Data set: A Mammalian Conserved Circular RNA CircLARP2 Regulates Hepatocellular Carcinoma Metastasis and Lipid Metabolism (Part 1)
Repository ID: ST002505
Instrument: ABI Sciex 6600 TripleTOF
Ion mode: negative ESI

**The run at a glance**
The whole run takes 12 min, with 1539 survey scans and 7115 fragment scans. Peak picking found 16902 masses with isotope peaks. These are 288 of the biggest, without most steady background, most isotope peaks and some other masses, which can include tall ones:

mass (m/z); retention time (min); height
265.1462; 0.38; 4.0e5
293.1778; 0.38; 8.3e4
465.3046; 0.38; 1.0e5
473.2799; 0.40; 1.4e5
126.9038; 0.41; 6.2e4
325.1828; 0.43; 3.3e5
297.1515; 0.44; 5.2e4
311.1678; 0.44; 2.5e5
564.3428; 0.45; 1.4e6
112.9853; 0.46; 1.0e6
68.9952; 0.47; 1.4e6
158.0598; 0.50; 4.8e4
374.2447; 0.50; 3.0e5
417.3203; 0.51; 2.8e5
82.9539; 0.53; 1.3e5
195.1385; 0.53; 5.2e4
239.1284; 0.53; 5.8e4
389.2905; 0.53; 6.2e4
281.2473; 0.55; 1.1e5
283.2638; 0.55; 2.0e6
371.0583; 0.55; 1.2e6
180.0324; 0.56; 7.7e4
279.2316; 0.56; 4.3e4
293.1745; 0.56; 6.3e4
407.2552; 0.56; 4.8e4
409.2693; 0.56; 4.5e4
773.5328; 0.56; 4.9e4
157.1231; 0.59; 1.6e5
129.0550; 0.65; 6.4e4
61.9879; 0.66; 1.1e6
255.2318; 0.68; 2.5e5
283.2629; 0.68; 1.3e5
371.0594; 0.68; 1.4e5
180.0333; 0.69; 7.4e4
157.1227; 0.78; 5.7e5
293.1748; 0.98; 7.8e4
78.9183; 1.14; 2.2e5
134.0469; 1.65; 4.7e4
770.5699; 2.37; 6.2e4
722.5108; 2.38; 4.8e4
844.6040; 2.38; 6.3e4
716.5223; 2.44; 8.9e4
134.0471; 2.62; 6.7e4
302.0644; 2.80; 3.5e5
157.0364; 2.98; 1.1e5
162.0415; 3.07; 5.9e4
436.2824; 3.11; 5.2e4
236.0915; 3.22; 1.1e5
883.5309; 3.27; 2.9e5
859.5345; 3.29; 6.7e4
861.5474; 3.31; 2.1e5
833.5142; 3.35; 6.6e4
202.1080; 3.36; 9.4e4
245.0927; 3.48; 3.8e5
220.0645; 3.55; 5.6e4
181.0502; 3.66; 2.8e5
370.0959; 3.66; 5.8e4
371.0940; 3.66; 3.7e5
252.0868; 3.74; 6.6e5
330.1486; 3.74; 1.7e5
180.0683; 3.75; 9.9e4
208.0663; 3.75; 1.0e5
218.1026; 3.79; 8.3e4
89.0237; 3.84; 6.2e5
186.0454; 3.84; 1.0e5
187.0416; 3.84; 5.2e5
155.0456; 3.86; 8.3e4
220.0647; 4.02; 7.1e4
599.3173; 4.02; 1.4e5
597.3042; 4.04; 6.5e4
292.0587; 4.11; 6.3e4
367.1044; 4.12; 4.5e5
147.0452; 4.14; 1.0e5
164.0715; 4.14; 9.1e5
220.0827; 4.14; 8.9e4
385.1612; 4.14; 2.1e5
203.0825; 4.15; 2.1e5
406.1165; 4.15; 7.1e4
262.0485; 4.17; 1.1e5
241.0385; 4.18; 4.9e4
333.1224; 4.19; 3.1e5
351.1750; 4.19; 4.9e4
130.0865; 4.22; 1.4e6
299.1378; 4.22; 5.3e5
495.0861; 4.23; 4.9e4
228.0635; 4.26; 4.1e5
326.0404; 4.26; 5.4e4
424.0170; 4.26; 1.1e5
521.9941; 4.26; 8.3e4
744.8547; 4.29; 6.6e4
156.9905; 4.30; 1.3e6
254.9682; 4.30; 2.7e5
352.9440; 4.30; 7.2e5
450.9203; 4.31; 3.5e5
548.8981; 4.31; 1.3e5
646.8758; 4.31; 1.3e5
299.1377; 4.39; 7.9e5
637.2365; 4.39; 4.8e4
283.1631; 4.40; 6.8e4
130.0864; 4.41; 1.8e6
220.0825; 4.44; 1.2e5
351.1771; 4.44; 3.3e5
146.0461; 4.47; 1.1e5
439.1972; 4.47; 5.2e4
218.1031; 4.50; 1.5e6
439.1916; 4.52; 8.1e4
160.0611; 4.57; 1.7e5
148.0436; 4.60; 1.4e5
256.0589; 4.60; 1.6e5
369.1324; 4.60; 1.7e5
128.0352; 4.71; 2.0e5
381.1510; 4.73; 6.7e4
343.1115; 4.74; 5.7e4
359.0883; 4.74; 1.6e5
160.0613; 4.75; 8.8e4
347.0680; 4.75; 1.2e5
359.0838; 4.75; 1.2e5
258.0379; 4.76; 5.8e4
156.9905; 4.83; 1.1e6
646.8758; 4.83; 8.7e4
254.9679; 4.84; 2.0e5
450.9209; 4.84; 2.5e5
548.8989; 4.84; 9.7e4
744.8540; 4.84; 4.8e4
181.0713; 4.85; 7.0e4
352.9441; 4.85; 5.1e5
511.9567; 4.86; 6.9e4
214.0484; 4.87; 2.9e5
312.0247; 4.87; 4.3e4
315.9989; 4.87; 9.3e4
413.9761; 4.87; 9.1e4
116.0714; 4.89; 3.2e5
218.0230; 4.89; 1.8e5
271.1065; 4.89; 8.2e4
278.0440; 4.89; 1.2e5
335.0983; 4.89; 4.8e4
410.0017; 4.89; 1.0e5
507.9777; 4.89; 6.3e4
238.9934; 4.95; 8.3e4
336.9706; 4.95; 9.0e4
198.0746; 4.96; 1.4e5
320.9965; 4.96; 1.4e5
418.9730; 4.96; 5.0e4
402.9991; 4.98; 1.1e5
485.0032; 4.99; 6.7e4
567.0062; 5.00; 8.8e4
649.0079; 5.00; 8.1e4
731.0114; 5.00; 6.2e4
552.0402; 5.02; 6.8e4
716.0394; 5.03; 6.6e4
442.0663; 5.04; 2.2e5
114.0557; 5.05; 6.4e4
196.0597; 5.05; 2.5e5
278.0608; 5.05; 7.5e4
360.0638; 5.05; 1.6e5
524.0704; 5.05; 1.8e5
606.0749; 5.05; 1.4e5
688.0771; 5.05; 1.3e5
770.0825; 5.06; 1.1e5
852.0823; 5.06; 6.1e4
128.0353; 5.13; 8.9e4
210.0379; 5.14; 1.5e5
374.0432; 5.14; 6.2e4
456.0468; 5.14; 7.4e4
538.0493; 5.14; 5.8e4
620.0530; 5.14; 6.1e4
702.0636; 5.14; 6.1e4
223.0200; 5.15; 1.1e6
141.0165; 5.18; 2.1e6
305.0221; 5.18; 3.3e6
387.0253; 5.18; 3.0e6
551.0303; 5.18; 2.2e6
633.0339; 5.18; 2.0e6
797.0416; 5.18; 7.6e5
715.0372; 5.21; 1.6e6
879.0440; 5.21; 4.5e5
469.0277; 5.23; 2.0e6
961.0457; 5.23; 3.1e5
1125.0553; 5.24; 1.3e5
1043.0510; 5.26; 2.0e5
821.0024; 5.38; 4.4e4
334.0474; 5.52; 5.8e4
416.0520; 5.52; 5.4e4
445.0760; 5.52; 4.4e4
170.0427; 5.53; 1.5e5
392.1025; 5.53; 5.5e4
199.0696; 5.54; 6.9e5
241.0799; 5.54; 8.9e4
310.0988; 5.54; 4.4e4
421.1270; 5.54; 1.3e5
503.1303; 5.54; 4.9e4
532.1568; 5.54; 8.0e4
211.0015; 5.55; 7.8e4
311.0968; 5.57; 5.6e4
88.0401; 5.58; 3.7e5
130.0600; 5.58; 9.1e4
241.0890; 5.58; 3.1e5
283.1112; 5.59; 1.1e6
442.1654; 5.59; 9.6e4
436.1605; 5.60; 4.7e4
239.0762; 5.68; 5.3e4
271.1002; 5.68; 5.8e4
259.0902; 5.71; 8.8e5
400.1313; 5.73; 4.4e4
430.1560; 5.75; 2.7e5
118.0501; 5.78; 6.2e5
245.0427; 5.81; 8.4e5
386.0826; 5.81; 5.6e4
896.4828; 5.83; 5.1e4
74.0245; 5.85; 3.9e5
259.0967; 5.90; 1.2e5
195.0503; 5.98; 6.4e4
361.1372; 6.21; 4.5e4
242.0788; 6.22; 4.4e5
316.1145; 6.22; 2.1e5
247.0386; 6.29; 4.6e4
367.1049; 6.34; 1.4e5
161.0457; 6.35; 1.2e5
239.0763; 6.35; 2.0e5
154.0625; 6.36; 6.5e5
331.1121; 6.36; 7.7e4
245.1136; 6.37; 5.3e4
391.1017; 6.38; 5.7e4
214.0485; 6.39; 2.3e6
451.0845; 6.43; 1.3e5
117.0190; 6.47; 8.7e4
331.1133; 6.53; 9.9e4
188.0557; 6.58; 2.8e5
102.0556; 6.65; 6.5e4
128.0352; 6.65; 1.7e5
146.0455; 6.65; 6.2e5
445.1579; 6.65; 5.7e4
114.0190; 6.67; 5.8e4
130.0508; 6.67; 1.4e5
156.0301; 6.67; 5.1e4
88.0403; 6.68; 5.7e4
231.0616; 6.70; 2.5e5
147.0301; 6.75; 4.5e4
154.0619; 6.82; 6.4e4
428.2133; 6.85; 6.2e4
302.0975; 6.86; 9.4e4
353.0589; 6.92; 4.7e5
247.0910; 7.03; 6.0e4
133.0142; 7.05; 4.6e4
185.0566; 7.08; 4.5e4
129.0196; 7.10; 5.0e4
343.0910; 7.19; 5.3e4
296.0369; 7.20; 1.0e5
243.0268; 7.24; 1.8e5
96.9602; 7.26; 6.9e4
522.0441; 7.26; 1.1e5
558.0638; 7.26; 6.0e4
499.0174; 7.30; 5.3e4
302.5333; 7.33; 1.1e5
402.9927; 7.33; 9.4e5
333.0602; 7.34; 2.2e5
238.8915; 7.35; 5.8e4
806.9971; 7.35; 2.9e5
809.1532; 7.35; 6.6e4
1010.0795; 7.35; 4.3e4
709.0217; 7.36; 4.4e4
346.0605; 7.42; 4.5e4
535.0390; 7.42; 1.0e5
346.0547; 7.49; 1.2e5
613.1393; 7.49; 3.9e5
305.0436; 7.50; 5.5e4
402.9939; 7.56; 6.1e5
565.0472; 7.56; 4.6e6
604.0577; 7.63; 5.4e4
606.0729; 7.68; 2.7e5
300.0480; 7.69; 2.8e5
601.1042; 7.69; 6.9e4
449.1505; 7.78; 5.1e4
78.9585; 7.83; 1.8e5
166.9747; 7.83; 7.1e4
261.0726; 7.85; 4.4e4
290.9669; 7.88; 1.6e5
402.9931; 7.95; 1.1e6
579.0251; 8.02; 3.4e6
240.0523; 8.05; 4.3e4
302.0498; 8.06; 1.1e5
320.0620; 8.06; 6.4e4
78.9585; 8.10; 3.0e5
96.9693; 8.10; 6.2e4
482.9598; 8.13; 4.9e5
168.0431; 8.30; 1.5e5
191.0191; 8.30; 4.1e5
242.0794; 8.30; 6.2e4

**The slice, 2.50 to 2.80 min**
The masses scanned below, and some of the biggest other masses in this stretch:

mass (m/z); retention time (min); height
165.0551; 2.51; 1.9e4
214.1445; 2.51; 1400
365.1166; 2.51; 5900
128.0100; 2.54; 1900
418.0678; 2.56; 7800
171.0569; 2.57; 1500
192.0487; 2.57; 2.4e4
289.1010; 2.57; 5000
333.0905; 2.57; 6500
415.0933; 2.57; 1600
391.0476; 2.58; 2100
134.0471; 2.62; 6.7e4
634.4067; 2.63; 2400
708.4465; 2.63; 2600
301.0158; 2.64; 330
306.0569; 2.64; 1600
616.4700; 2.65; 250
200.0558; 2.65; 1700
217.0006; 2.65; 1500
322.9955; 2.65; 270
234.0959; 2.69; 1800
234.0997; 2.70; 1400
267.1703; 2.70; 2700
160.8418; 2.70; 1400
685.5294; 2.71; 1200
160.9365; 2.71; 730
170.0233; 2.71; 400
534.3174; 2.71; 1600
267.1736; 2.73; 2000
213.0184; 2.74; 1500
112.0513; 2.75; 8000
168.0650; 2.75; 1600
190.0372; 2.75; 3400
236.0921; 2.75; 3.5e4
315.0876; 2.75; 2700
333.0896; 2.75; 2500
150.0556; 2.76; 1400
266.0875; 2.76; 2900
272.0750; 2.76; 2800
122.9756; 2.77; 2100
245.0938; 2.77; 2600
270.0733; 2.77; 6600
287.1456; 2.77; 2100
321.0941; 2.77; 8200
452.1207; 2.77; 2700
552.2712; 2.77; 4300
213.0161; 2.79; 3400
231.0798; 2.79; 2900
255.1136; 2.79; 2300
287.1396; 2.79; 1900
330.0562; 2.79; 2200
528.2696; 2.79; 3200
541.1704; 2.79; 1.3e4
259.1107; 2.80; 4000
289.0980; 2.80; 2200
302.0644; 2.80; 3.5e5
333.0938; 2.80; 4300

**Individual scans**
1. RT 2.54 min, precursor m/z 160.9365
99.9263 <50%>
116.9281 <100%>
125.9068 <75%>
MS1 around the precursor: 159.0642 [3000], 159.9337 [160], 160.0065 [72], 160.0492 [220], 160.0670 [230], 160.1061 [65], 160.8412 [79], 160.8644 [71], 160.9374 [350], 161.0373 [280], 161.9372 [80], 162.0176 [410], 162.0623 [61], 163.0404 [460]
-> Reads as inorganic or metal-containing ion. This scan alone may not settle the call. Confidence 0.78. The spectrum may be mixed.

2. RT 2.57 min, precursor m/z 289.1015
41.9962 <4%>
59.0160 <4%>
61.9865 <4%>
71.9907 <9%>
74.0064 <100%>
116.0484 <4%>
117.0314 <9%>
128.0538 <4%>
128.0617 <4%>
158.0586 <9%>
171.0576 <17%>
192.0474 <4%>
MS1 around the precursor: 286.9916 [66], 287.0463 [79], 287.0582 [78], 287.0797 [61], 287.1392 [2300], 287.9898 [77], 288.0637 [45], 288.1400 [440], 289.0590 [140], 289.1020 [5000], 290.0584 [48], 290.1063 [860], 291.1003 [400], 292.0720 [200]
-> Ion C15H17N2O2S-, likely [M-H]- of C15H18N2O2S; structure open. Confidence 0.97.
Peak formulas, by exact mass:
  71.9907 C2H2NS-
  74.0064 C2H4NS-
  128.0538 C6H10NS-
  171.0576 C10H7N2O-
  192.0474 C10H10NOS-
Ranked candidates for C15H18N2O2S [M-H]-:
  CC1(C)CN2C(=O)C(NC(=O)Cc3ccccc3)C2S1 (in silico) (0.20)
  none of these (0.80)

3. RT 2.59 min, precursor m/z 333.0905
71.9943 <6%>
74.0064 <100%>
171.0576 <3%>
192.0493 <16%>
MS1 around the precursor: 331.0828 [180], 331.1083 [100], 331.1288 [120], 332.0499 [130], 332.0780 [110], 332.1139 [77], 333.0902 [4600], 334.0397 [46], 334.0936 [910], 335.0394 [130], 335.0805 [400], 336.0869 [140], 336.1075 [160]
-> C16H18N2O4S, seen as [M-H]-. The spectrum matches Penicillin G, CC1(C)SC2C(N=C(O)Cc3ccccc3)C(=O)N2C1C(=O)O (MSI level 2). Belongs to Organic acids and derivatives > Carboxylic acids and derivatives.
Peak formulas, by exact mass:
  74.0064 C2H4NS-
  171.0576 C10H7N2O-
  192.0493 C10H10NOS-

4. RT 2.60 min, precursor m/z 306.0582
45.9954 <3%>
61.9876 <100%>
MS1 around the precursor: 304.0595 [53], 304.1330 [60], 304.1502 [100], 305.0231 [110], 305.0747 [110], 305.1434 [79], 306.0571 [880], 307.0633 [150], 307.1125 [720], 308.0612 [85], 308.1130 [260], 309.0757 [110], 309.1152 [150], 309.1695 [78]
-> Reads as inorganic or metal-containing ion. Confidence 0.65.

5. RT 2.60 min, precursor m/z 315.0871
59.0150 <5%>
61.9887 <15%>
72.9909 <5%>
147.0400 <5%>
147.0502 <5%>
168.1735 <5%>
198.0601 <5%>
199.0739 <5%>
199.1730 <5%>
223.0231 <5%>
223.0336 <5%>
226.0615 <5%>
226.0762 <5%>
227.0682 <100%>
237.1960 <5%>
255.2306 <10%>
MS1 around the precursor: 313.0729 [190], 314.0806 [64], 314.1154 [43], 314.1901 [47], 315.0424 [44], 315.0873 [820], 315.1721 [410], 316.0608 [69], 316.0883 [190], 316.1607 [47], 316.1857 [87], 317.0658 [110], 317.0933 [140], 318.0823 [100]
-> Tentative composition C17H15O6-. This scan alone may not settle the call. Much of the strong signal is not assigned to this ion.

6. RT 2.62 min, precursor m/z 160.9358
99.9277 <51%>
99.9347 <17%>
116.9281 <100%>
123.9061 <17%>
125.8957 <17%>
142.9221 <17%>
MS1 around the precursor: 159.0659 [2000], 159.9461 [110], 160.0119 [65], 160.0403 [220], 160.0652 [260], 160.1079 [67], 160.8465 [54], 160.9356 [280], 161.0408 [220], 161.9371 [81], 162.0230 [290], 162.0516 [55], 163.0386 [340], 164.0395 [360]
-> Reads as inorganic or metal-containing ion. Confidence 0.80. The spectrum may be mixed.

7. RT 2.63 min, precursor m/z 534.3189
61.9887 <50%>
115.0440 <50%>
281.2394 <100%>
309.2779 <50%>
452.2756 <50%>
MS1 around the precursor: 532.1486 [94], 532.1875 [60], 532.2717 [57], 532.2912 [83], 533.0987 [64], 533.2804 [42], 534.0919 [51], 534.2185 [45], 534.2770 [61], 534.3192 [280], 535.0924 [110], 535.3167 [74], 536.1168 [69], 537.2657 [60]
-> Ion formula C26H49NO8P-; adduct and structure open. This scan alone may not settle the call. Confidence 0.94. The spectrum may be mixed.
Peak formulas, by exact mass:
  309.2779 C20H37O2-
  452.2756 C21H43NO7P-

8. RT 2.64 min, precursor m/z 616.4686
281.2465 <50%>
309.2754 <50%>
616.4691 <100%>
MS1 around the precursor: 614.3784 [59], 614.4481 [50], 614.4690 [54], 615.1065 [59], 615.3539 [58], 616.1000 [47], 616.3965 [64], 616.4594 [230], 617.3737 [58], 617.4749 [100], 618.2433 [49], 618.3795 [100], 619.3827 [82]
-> Probably CerP 34:1;O2, C34H68NO6P, as [M-H]-. This scan alone may not settle the call. Confidence 0.76.
Peak formulas, by exact mass:
  281.2465 C18H33O2-
  616.4691 precursor

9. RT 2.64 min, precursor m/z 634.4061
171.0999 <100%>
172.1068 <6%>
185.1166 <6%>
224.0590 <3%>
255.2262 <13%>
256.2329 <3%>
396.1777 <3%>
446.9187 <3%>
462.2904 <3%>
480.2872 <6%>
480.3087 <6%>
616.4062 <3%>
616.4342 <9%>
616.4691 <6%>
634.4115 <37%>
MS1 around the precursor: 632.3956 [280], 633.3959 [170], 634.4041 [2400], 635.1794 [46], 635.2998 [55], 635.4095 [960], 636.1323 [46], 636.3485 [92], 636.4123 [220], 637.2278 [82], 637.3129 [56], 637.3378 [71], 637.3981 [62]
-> Ion formula C32H61NO9P-; adduct and structure open. This scan alone may not settle the call. Much of the strong signal is not assigned to this ion.

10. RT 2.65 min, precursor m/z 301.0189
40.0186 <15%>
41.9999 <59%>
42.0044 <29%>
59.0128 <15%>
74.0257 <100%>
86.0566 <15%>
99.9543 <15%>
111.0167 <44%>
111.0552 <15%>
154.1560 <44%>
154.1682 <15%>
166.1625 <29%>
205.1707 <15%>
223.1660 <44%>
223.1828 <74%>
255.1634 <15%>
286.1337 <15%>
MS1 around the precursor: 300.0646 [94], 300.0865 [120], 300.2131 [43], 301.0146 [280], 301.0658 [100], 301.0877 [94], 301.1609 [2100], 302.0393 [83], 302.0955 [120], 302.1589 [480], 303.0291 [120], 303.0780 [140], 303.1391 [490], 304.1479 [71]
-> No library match. No confident formula. By mass alone: 74.0257 C2H4NO2-, 59.0128 C2H3O2-, 40.0186 C2H2N-. Often a marker: 74.0257 (glycinate); isomers are possible.

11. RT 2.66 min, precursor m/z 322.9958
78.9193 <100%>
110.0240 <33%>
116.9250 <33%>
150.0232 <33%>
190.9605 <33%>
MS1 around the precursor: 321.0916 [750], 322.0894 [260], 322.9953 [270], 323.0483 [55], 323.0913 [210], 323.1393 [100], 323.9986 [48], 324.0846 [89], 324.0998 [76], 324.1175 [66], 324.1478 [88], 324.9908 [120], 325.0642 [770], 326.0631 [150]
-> Reads as inorganic or metal-containing ion. Confidence 0.65. The spectrum may be mixed.

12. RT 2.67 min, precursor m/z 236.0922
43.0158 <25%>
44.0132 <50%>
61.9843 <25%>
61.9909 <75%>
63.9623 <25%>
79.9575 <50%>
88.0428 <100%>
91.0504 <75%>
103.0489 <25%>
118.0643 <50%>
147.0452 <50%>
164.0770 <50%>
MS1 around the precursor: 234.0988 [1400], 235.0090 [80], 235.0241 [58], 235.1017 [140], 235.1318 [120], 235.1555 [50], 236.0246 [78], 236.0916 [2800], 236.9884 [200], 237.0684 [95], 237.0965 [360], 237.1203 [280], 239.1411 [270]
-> Ion formula C12H14NO4-; adduct and structure open. Much of the strong signal is not assigned to this ion.

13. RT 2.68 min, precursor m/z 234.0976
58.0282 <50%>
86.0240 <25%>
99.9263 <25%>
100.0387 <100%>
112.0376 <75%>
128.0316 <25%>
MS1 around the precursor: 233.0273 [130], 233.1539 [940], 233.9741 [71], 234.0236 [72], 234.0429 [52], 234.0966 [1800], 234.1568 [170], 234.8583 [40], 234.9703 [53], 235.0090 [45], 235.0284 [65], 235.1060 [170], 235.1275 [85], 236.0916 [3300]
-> Tentative composition C9H16NO6-. This scan alone may not settle the call.

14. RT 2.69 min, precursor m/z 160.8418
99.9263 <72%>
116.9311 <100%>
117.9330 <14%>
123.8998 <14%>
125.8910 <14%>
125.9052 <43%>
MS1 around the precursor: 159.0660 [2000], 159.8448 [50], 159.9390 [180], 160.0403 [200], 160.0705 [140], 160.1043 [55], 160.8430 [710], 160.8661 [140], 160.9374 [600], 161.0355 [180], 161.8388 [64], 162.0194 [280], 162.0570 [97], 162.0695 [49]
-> Reads as inorganic or metal-containing ion. This scan alone may not settle the call. Confidence 0.77. The spectrum may be mixed.

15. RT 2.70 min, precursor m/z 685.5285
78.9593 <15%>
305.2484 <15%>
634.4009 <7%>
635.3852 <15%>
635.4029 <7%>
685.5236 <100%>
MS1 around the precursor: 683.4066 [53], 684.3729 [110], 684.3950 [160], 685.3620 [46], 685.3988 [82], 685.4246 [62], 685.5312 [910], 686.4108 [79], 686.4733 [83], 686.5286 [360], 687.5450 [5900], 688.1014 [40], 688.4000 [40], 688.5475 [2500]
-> A weak lead: SM 33:2;O2, C38H75N2O6P, [M-H]-. Confidence 0.54.
Peak formulas, by exact mass:
  78.9593 O3P-
  305.2484 C20H33O2-
  685.5236 precursor

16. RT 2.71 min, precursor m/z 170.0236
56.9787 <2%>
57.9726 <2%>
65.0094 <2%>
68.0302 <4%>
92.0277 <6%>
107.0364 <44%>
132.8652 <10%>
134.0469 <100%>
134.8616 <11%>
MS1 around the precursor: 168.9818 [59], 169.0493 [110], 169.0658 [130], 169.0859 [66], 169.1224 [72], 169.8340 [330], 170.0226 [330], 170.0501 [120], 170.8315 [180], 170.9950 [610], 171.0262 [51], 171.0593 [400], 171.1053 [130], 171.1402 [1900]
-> [M+Cl]- of C5H5N5; best candidate, uncertain: Adenine, Nc1nc[nH]c2ncnc1-2. Confidence 0.51. The spectrum may be mixed.
Peak formulas, by exact mass:
  107.0364 C4H3N4-
  134.0469 C5H4N5-
Ranked candidates:
  Adenine, Nc1nc[nH]c2ncnc1-2 as [M+Cl]- (0.51)
  6-chloro-6,7-dihydro-3H-purin-2-amine, NC1=NC(Cl)c2[nH]cnc2N1 as [M-H]- (0.12)
  2-Aminopurine, Nc1ncc2[nH]cnc2n1 as [M+Cl]- (0.07)
  none of these (0.30)

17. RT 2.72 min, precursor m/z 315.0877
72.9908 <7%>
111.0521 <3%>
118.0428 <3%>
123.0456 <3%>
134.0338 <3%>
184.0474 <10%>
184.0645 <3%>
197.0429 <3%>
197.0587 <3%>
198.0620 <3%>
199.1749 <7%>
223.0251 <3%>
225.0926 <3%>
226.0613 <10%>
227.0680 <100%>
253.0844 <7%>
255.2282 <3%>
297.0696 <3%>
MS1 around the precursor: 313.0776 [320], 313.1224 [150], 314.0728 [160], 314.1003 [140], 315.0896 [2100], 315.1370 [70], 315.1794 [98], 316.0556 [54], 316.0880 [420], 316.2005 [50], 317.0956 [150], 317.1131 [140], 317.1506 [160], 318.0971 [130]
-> Tentative composition C17H15O6-. This scan alone may not settle the call. Much of the strong signal is not assigned to this ion.

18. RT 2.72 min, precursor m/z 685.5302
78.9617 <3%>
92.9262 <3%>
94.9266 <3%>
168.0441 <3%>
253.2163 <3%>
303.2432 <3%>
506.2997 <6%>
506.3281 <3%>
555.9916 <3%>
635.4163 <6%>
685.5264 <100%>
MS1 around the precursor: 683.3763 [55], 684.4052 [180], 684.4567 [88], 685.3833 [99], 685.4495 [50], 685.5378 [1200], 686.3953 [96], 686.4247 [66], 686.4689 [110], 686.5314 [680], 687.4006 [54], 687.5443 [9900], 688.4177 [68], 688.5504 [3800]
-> Tentative composition C38H74N2O6P-.

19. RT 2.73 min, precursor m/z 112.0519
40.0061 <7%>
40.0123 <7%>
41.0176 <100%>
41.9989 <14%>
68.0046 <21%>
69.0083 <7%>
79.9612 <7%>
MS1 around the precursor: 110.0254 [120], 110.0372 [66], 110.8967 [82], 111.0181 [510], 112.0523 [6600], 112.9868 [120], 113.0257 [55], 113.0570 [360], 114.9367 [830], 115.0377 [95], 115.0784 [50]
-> Ion formula C4H6N3O-; adduct and structure open. This scan alone may not settle the call. Much of the strong signal is not assigned to this ion.

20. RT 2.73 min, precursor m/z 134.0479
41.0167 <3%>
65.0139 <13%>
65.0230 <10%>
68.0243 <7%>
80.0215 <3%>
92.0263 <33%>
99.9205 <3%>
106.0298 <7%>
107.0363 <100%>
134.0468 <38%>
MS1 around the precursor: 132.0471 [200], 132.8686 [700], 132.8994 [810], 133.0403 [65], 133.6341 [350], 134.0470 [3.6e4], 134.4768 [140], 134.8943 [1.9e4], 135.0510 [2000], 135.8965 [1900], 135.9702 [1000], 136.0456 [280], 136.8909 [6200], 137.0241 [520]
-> C5H5N5, seen as [M-H]-. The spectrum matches Adenine, [nH]1cnc2c(N)ncnc12 (MSI level 2). Isomers are not excluded.
Peak formulas, by exact mass:
  65.0139 C3HN2-
  92.0263 C4H2N3-
  107.0363 C4H3N4-
  134.0468 precursor

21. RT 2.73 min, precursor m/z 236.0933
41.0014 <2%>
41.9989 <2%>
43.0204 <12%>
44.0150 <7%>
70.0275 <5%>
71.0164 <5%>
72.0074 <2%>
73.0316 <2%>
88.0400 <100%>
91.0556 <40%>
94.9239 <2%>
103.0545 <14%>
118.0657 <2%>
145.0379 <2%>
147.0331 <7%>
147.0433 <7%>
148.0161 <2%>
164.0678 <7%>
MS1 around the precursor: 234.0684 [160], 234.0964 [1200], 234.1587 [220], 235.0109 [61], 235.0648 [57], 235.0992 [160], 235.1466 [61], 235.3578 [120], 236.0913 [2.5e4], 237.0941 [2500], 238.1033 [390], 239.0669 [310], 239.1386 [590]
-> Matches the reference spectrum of N-lactoyl-phenylalanine. Formula C12H15NO4, ion [M-H]-, structure C(=O)(O)C(Cc1ccccc1)NC(=O)C(C)O.
Peak formulas, by exact mass:
  41.9989 CNO- cyanate
  44.0150 CH2NO-
  88.0400 C3H6NO2-
  91.0556 C7H7- (piece *Cc1ccccc1)
  103.0545 C8H7-
  118.0657 C8H8N-

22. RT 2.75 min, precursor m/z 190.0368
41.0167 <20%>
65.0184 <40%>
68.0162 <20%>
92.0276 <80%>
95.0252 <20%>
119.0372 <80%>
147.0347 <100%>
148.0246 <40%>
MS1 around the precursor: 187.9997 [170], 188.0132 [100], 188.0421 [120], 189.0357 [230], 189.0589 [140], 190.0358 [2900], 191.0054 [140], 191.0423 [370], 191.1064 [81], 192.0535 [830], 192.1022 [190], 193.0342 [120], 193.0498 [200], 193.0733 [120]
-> Tentative composition C7H4N5O2-. Much of the strong signal is not assigned to this ion.

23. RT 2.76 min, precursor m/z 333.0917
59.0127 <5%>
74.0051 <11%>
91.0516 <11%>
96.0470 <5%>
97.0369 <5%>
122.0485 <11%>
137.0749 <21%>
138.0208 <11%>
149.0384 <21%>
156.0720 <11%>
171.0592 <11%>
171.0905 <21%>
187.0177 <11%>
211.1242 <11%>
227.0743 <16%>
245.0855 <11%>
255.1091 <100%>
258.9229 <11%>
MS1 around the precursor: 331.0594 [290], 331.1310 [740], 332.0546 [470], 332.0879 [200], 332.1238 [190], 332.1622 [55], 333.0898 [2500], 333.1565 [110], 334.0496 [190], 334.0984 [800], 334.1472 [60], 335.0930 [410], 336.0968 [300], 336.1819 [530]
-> Ion C16H17N2O4S-, likely [M-H]- of C16H18N2O4S; structure open.

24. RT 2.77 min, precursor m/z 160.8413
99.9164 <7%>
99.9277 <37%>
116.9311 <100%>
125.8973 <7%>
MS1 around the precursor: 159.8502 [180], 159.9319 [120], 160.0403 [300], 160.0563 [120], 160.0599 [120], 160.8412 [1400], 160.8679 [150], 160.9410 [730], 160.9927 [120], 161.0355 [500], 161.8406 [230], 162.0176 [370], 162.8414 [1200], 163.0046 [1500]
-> Reads as inorganic or metal-containing ion. Confidence 0.80. The spectrum may be mixed.

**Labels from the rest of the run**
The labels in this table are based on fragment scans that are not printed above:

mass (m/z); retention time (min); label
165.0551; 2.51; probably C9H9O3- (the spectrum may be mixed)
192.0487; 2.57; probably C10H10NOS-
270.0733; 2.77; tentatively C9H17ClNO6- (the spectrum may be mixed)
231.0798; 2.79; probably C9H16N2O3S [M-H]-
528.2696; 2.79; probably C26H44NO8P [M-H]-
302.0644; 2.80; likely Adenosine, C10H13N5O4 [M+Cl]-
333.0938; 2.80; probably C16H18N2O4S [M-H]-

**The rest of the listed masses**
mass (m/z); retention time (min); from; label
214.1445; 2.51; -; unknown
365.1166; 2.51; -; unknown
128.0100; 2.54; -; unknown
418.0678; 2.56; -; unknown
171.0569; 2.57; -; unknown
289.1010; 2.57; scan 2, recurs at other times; probably C15H18N2O2S [M-H]- (perhaps background, or a peak's tail)
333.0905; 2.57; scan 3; putatively Penicillin G, C16H18N2O4S [M-H]-
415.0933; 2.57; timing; probably [M-H+CH3COONa]- of the molecule that gives 333.0905 (putatively Penicillin G)
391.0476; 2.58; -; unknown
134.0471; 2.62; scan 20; putatively Adenine, C5H5N5 [M-H]-
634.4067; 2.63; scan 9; probably C32H61NO9P- (the spectrum may be mixed)
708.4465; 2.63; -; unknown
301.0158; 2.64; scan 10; unknown
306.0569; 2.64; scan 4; probably an inorganic or metal-containing ion
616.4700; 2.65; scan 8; likely CerP 34:1;O2, C34H68NO6P [M-H]-
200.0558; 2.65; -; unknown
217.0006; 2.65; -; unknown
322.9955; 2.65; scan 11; probably an inorganic or metal-containing ion
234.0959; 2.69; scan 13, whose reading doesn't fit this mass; unknown
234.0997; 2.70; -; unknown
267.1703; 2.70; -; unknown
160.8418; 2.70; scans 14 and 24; probably an inorganic or metal-containing ion
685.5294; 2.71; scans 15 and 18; tentatively SM 33:2;O2, C38H75N2O6P [M-H]-
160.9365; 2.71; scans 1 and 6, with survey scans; probably an isotope peak of 158.9406
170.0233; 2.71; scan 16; tentatively Adenine, C5H5N5 [M+Cl]- (the spectrum may be mixed)
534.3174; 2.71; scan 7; probably C26H49NO8P- (the spectrum may be mixed)
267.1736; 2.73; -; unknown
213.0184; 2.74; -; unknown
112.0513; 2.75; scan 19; probably C4H6N3O- (the spectrum may be mixed)
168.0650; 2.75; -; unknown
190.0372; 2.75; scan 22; tentatively C7H4N5O2- (the spectrum may be mixed)
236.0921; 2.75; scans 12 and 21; putatively N-lactoyl-phenylalanine, C12H15NO4 [M-H]-
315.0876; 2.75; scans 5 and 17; tentatively C17H15O6- (the spectrum may be mixed)
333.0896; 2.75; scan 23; probably C16H18N2O4S [M-H]-
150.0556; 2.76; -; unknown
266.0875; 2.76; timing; probably [M-H]- of the molecule that gives 302.0644 (likely Adenosine)
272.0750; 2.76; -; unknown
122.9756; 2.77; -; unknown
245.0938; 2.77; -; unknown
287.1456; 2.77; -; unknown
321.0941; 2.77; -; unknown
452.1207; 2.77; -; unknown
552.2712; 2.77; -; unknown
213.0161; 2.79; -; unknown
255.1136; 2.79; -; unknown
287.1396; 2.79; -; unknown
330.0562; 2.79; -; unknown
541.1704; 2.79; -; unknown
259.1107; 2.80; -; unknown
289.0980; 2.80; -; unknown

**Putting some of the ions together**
- At 2.57 min, 2 masses probably come from one molecule, putatively Penicillin G (C16H18N2O4S): 333.0905 [M-H]- and 415.0933 [M-H+CH3COONa]-.
- At 2.80 min, 2 masses probably come from one molecule, likely Adenosine (C10H13N5O4): 302.0644 [M+Cl]- and 266.0875 [M-H]-.